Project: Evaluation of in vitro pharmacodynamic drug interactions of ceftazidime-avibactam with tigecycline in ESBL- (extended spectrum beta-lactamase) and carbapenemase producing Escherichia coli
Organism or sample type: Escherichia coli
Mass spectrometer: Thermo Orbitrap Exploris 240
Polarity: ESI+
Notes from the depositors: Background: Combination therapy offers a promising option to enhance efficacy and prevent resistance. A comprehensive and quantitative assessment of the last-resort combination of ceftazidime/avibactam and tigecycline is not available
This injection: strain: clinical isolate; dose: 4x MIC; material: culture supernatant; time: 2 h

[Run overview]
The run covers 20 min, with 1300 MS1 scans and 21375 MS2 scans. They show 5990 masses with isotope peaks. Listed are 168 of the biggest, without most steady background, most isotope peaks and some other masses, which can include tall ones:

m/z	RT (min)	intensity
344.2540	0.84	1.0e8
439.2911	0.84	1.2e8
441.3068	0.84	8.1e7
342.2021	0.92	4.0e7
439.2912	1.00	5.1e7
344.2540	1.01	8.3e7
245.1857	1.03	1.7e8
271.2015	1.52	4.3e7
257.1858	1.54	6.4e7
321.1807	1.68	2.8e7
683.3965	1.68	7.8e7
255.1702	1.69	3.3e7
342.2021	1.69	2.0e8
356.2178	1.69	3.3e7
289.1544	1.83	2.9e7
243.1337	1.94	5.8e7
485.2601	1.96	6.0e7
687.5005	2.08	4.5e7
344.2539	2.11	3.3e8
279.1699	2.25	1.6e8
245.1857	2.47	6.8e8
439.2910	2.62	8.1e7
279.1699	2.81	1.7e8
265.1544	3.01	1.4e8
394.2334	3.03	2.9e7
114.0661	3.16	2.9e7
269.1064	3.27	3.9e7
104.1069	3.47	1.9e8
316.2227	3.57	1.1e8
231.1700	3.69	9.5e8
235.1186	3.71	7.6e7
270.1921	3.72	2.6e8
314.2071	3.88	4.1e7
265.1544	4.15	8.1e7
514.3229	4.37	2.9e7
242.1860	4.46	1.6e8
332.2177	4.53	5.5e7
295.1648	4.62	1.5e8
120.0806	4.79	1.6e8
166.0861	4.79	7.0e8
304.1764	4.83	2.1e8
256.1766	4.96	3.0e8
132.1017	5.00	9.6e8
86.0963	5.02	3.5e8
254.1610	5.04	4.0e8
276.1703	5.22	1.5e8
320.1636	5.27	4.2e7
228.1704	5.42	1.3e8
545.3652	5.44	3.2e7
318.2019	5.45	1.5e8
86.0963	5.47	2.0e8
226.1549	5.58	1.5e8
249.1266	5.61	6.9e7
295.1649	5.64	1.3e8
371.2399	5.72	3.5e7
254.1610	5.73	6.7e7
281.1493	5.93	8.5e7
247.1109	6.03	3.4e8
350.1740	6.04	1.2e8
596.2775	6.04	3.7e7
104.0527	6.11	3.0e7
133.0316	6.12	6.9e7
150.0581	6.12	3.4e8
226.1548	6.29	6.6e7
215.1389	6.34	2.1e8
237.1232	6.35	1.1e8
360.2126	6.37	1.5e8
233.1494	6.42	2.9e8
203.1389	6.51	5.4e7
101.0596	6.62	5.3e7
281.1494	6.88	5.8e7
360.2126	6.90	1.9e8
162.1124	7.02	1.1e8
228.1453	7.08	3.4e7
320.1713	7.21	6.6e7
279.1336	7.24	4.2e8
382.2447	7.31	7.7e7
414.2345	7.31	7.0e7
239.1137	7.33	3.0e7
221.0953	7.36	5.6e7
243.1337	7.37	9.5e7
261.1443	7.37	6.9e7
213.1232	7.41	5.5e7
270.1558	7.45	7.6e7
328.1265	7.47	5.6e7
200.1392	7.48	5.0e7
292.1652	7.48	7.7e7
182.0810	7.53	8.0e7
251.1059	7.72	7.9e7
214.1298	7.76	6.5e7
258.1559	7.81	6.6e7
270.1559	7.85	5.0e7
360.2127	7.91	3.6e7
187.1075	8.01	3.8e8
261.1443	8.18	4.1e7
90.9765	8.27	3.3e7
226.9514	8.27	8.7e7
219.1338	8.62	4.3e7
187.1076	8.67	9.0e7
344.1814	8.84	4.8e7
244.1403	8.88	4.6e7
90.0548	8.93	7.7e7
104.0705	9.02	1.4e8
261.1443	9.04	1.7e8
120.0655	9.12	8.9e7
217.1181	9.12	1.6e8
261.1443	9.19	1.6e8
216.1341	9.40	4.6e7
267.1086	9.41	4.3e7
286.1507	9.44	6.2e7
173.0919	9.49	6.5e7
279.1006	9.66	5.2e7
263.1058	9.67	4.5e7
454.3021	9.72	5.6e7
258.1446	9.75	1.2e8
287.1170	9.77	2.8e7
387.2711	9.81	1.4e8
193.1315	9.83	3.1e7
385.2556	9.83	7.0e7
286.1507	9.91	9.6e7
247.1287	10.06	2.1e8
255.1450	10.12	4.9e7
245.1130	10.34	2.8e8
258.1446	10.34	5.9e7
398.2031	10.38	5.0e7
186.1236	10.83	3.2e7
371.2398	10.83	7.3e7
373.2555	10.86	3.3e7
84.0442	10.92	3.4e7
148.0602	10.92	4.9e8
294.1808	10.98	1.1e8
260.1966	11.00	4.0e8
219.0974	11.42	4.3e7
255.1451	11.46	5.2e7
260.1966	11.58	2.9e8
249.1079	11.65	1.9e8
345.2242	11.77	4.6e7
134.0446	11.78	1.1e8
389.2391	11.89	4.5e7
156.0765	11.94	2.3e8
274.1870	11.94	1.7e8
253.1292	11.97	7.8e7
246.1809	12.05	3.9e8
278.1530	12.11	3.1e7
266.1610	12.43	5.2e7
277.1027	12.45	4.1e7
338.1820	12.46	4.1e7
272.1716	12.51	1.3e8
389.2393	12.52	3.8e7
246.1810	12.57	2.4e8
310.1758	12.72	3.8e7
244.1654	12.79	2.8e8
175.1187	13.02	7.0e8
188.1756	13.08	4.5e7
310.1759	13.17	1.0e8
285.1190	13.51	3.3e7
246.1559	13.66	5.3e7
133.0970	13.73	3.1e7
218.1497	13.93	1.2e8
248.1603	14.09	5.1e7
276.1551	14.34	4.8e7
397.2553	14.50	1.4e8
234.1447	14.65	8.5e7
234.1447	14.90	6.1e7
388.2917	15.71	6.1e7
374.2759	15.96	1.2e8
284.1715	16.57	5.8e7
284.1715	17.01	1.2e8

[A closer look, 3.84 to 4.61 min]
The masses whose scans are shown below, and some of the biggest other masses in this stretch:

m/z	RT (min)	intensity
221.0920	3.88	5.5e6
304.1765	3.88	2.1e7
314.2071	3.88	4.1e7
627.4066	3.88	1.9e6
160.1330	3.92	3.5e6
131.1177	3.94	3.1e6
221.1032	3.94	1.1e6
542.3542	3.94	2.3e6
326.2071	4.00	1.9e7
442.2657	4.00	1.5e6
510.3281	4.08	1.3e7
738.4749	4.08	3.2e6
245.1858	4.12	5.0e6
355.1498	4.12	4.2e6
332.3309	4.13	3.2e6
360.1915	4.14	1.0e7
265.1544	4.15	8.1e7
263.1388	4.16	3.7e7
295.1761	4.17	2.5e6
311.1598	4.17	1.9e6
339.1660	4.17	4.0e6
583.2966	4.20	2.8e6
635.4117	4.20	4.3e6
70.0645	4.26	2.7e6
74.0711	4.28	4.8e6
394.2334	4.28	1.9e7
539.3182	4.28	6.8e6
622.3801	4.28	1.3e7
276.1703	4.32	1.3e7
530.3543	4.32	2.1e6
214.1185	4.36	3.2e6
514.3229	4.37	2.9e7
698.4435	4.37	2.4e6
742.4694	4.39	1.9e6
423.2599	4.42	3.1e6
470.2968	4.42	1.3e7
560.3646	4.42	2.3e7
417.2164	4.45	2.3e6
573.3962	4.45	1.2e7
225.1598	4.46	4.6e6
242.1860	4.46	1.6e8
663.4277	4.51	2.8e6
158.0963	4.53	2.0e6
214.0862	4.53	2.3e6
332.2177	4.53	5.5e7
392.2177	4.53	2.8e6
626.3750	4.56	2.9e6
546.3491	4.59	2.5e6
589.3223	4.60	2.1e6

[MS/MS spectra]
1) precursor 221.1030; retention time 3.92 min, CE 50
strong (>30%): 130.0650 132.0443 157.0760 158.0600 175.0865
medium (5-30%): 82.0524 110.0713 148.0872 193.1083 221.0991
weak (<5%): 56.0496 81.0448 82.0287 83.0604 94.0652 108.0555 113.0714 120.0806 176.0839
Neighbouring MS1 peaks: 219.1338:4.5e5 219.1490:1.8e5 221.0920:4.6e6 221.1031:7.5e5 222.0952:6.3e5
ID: Formula candidates: C10H13N4O2+, score 0.82. Under C10H13N4O2+: fragment formulas: 193.1083 C9H13N4O+, 148.0872 C8H10N3+, 132.0443 C8H6NO+, 130.0650 C9H8N+, 110.0713 C5H8N3+, 94.0652 C6H8N+. The spectrum may be mixed.

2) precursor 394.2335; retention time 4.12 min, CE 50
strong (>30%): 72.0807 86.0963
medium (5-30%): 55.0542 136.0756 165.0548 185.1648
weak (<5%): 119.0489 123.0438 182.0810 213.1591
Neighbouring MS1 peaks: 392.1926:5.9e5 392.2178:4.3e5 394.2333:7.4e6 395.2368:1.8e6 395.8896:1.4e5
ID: [M+H]+ of C20H31N3O5; a weak lead is Leu-Val-Tyr, CC(C)CC(N)C(=O)NC(C(=O)NC(Cc1ccc(O)cc1)C(=O)O)C(C)C or something close to it. (p = 0.53). Class: Polypeptides.
Structure candidates for C20H31N3O5 [M+H]+, most likely first:
Leu-Val-Tyr, CC(C)CC(N)C(=O)NC(C(=O)NC(Cc1ccc(O)cc1)C(=O)O)C(C)C: 0.41
Ile-Val-Tyr, CCC(C)C(N)C(=O)NC(C(=O)NC(Cc1ccc(O)cc1)C(=O)O)C(C)C: 0.12
other: 0.47
Annotated peaks:
55.0542: C4H7+
72.0807: C4H10N+
86.0963: C5H12N+
136.0756: C8H10NO+
165.0548: C9H9O3+
182.0810: C9H12NO3+
185.1648: C10H21N2O+

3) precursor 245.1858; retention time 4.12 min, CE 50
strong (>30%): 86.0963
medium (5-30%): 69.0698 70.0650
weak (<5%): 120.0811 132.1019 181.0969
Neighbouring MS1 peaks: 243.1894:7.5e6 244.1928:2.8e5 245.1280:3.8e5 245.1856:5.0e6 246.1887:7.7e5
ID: [M+H]+ of C12H24N2O3; a weak lead is H-Leu-Ile-OH, CCC(C)C(NC(=O)C(N)CC(C)C)C(=O)O or something close to it. (p = 0.58). Class: Carboxylic acids and derivatives.
Annotated peaks:
69.0698: C5H9+
70.0650: C4H8N+
86.0963: C5H12N+

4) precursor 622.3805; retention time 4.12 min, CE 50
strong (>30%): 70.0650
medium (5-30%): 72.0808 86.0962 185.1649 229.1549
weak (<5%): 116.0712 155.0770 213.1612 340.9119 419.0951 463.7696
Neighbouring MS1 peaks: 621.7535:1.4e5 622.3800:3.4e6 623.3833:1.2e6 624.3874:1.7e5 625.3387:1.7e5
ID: Fragments with one fitting formula: 86.0962 C5H12N+, 72.0808 C4H10N+, 70.0650 C4H8N+. Often a marker: 86.0962 (leucine or isoleucine immonium), 70.0650 (proline immonium); isomers are possible.

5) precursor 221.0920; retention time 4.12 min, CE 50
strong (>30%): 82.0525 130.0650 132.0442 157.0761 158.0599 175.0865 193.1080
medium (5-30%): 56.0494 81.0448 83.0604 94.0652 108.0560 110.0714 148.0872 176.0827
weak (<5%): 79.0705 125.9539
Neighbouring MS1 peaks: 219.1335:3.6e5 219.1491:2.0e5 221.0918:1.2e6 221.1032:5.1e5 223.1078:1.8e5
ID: Tentatively Oxindolylalanine, NC(CC1C(=O)Nc2ccccc21)C(=O)O (C11H12N2O3, [M+H]+). (p = 0.58).
Structure candidates for C11H12N2O3 [M+H]+, most likely first:
Oxindolylalanine, NC(CC1C(=O)Nc2ccccc21)C(=O)O: 0.58
O=C(O)C1CC2c3ccccc3NOC2N1: 0.06
O=C(O)C1CC2(O)c3ccccc3NC2N1: 0.05
other: 0.31
Annotated peaks:
56.0494: C3H6N+
81.0448: C4H5N2+
83.0604: C4H7N2+
94.0652: C6H8N+
130.0650: C9H8N+
132.0442: C8H6NO+
148.0872: C10H12O+•
157.0761: C10H9N2+
158.0599: C10H8NO+
175.0865: C10H11N2O+

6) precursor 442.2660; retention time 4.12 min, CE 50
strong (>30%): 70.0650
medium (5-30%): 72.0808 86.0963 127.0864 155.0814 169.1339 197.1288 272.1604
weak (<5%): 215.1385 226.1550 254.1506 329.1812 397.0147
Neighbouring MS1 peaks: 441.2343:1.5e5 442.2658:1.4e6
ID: [M+H]+ of C20H35N5O6; a weak lead is CCC(C)C(N)C(=O)N1CCCC1C(=O)NCC(=O)NC(C(=O)NCC(=O)O)C(C)C or something close to it. (p = 0.51). Class: Polypeptides.
Annotated peaks:
70.0650: C4H8N+
72.0808: C4H10N+
86.0963: C5H12N+
127.0864: C6H11N2O+
155.0814: C7H11N2O2+
169.1339: C9H17N2O+
197.1288: C10H17N2O2+
226.1550: C11H20N3O2+
272.1604: C12H22N3O4+

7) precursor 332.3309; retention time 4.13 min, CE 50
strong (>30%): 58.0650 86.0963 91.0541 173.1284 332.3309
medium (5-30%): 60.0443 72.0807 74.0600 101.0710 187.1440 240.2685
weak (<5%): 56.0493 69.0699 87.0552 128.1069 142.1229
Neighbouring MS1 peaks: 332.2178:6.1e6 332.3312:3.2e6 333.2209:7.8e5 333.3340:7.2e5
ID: [M]+ of C23H42N; probably Benzyl-dimethyl-tetradecylammonium, CCCCCCCCCCCCCC[N+](C)(C)Cc1ccccc1 or a near isomer. (p = 0.79) Class: Benzene and substituted derivatives. The spectrum may be mixed.
Annotated peaks:
56.0493: C3H6N+
58.0650: C3H8N+
69.0699: C5H9+
72.0807: C4H10N+
86.0963: C5H12N+
91.0541: C7H7+
240.2685: C16H34N+
332.3309: C23H42N+ (precursor)

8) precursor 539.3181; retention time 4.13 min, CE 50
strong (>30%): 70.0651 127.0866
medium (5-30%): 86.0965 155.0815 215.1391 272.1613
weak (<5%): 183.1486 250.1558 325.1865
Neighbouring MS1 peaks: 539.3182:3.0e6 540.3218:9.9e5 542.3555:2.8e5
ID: [M+H]+ of C25H42N6O7; a weak lead is CCC(C)C(NC(=O)C1CCCN1C(=O)CN)C(=O)NCC(=O)N1CCCC1C(=O)NC(C(=O)O)C(C)C or something close to it. (p = 0.52). Class: Polypeptides.
Structure candidates for C25H42N6O7 [M+H]+, most likely first:
CCC(C)C(NC(=O)C1CCCN1C(=O)CN)C(=O)NCC(=O)N1CCCC1C(=O)NC(C(=O)O)C(C)C: 0.24
CC(C)CC(NC(=O)C1CCCN1C(=O)CN)C(=O)NCC(=O)N1CCCC1C(=O)NC(C(=O)O)C(C)C (in silico): 0.05
other: 0.71
Annotated peaks:
70.0651: C4H8N+
86.0965: C5H12N+
127.0866: C6H11N2O+
155.0815: C7H11N2O2+
215.1391: C10H19N2O3+

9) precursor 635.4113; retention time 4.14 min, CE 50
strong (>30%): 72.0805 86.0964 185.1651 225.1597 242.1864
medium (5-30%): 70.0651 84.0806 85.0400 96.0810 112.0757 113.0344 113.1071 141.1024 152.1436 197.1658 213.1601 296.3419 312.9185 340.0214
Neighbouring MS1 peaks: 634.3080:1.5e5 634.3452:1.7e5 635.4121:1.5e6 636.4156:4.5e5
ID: Best ion formula, uncertain: C32H55N6O7+. (p = 0.56).
Annotated peaks:
70.0651: C4H8N+
72.0805: C4H10N+
84.0806: C5H10N+
85.0400: C3H5N2O+
86.0964: C5H12N+
96.0810: C6H10N+
112.0757: C6H10NO+
113.0344: C4H5N2O2+
113.1071: C6H13N2+
141.1024: C7H13N2O+
152.1436: C10H18N+
185.1651: C10H21N2O+
213.1601: C11H21N2O2+
225.1597: C12H21N2O2+
242.1864: C12H24N3O2+

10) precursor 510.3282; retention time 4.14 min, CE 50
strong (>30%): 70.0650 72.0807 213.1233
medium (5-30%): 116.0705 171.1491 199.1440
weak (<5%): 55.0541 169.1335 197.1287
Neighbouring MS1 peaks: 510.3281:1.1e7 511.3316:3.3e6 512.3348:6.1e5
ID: [M+H]+ of C25H43N5O6; a weak lead is CC(C)C(N)C(=O)NC(C(=O)NC(C(=O)N1CCCC1C(=O)N1CCCC1C(=O)O)C(C)C)C(C)C or something close to it. (p = 0.53). Class: Polypeptides.
Structure candidates for C25H43N5O6 [M+H]+, most likely first:
CC(C)C(N)C(=O)NC(C(=O)NC(C(=O)N1CCCC1C(=O)N1CCCC1C(=O)O)C(C)C)C(C)C: 0.47
other: 0.53
Annotated peaks:
70.0650: C4H8N+
72.0807: C4H10N+
116.0705: C5H10NO2+
171.1491: C9H19N2O+
199.1440: C10H19N2O2+
213.1233: C10H17N2O3+

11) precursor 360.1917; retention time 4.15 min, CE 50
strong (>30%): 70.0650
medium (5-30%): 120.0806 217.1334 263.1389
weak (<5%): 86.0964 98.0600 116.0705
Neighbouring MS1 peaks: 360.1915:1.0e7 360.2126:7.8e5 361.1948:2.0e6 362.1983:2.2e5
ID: [M+H]+ of C19H25N3O4; probably Pro-Pro-Phe, O=C(O)C(Cc1ccccc1)NC(=O)C1CCCN1C(=O)C1CCCN1 or a near isomer. (p = 0.73). Class: Polypeptides.
Annotated peaks:
70.0650: C4H8N+
116.0705: C5H10NO2+
120.0806: C8H10N+
217.1334: C13H17N2O+
263.1389: C14H19N2O3+

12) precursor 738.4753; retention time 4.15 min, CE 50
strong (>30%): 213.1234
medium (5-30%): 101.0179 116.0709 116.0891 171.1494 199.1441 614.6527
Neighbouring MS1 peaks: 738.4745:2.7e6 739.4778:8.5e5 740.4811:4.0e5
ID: Fragments with one fitting formula: 171.1494 C9H19N2O+, 116.0709 C5H10NO2+.

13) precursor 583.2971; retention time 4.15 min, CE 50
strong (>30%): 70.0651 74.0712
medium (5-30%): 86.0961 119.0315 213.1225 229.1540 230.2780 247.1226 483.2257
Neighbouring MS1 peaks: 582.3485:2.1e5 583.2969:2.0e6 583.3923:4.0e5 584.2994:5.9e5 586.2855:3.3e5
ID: Fragments with one fitting formula: 86.0961 C5H12N+, 74.0712 C2H8N3+, 70.0651 C4H8N+. Often a marker: 70.0651 (proline immonium); isomers are possible.

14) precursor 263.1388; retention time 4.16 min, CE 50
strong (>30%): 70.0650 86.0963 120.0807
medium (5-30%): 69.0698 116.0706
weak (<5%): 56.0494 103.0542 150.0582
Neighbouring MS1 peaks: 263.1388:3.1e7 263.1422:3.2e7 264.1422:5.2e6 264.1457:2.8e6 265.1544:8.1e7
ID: Best ion formula, uncertain: C14H19N2O3+. This scan alone may not settle the call. (p = 0.79) The spectrum may be mixed.
Annotated peaks:
69.0698: C5H9+
70.0650: C4H8N+
86.0963: C5H12N+
116.0706: C5H10NO2+
120.0807: C8H10N+

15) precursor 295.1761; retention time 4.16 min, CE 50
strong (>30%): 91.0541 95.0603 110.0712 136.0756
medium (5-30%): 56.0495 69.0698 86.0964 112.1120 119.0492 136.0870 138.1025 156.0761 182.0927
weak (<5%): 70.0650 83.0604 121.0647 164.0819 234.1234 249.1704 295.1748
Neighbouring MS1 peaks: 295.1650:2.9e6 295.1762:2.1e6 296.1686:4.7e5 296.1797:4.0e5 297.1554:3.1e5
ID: Best ion formula, uncertain: C14H23N4O3+. (p = 0.64) The spectrum may be mixed.
Annotated peaks:
56.0495: C3H6N+
69.0698: C5H9+
86.0964: C5H12N+
91.0541: C7H7+
95.0603: C5H7N2+
110.0712: C5H8N3+
112.1120: C7H14N+
119.0492: C8H7O+
136.0756: C8H10NO+
136.0870: C7H10N3+
138.1025: C7H12N3+
156.0761: C6H10N3O2+
182.0927: C8H12N3O2+
249.1704: C13H21N4O+
295.1748: C14H23N4O3+ (precursor)

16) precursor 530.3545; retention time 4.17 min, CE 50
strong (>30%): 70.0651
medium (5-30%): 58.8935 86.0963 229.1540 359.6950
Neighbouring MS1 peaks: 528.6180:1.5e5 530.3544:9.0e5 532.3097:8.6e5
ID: Fragments with one fitting formula: 86.0963 C5H12N+, 70.0651 C4H8N+. Often a marker: 86.0963 (leucine or isoleucine immonium), 70.0651 (proline immonium); isomers are possible.

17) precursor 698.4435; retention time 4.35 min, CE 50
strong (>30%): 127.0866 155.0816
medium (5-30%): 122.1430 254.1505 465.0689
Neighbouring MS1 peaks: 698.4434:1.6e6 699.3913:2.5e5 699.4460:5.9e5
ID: Fragments with one fitting formula: 155.0816 C7H11N2O2+, 127.0866 C6H11N2O+.

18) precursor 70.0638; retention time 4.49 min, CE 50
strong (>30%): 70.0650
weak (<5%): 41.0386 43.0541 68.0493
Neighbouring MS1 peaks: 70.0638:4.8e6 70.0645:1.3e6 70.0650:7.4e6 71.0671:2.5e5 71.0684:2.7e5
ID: Best ion formula, uncertain: C4H8N+. (p = 0.88).
Annotated peaks:
41.0386: C3H5+
43.0541: C3H7+
70.0650: C4H8N+ (precursor)

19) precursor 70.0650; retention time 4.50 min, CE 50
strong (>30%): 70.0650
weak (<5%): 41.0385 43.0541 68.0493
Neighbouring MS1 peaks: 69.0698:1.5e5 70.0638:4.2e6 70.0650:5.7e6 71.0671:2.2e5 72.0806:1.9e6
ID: Composition C4H8N+; not identified further. (p = 0.99).
Annotated peaks:
41.0385: C3H5+
43.0541: C3H7+
70.0650: C4H8N+ (precursor)

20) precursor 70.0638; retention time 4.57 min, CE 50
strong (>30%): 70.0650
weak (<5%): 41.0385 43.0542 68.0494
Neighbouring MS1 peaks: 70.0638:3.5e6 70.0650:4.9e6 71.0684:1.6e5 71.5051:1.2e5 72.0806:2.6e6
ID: Best ion formula, uncertain: C4H8N+. (p = 0.88).
Annotated peaks:
41.0385: C3H5+
43.0542: C3H7+
70.0650: C4H8N+ (precursor)

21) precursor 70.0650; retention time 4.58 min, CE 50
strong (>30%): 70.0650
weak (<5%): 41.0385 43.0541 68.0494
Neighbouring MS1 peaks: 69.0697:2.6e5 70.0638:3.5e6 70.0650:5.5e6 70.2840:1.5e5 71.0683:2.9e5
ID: Composition C4H8N+; not identified further. (p = 0.99).
Annotated peaks:
41.0385: C3H5+
43.0541: C3H7+
70.0650: C4H8N+ (precursor)

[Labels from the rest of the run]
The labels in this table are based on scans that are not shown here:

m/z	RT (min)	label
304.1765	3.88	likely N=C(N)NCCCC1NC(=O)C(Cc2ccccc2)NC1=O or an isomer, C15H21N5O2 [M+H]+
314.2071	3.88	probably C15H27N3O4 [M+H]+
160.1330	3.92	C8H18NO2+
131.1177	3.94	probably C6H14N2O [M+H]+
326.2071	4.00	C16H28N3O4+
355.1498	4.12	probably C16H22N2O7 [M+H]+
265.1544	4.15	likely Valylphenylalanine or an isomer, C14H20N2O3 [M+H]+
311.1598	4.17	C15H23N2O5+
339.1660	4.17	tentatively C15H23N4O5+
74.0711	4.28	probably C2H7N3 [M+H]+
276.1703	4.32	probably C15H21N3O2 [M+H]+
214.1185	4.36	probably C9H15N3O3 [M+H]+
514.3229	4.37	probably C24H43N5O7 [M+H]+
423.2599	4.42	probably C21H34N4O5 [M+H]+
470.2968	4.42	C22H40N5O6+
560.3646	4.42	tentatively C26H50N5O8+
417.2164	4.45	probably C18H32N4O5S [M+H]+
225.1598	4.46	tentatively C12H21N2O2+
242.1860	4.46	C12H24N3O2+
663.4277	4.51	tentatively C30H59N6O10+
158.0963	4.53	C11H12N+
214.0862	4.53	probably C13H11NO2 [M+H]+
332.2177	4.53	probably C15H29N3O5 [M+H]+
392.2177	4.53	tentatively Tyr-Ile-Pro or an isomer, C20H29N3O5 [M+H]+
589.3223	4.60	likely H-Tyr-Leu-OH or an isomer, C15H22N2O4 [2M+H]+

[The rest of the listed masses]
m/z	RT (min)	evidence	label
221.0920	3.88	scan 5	tentatively Oxindolylalanine, C11H12N2O3 [M+H]+
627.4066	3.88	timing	probably [2M+H]+ of the molecule that gives 314.2071 (C15H27N3O4)
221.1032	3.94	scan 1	unassigned
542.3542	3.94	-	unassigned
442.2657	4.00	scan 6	tentatively CCC(C)C(N)C(=O)N1CCCC1C(=O)NCC(=O)NC(C(=O)NCC(=O)O)C(C)C or an isomer, C20H35N5O6 [M+H]+
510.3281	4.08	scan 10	tentatively CC(C)C(N)C(=O)NC(C(=O)NC(C(=O)N1CCCC1C(=O)N1CCCC1C(=O)O)C(C)C)C(C)C or an isomer, C25H43N5O6 [M+H]+
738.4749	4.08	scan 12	unassigned
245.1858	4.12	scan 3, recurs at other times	tentatively H-Leu-Ile-OH or an isomer, C12H24N2O3 [M+H]+ (perhaps background, or a peak's tail)
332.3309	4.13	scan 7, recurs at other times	likely Benzyl-dimethyl-tetradecylammonium or an isomer, C23H42N [M]+ (the spectrum may be mixed), usually a lab contaminant (perhaps background, or a peak's tail)
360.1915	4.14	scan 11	likely Pro-Pro-Phe or an isomer, C19H25N3O4 [M+H]+
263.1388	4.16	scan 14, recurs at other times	tentatively C14H19N2O3+ (the spectrum may be mixed) (perhaps background, or a peak's tail)
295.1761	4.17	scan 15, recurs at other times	tentatively C14H23N4O3+ (the spectrum may be mixed) (perhaps background, or a peak's tail)
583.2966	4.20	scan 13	unassigned
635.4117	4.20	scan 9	tentatively C32H55N6O7+
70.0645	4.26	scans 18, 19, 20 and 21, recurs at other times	tentatively C4H8N+ (perhaps background, or a peak's tail)
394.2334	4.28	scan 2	tentatively Leu-Val-Tyr or an isomer, C20H31N3O5 [M+H]+
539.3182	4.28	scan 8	tentatively CCC(C)C(NC(=O)C1CCCN1C(=O)CN)C(=O)NCC(=O)N1CCCC1C(=O)NC(C(=O)O)C(C)C or an isomer, C25H42N6O7 [M+H]+
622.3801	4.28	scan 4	unassigned
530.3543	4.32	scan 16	unassigned
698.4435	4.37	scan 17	unassigned
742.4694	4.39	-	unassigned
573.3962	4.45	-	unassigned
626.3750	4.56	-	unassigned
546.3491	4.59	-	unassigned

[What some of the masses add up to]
- At 3.88 min, 2 masses probably come from one molecule, C15H27N3O4: 314.2071 [M+H]+ and 627.4066 [2M+H]+.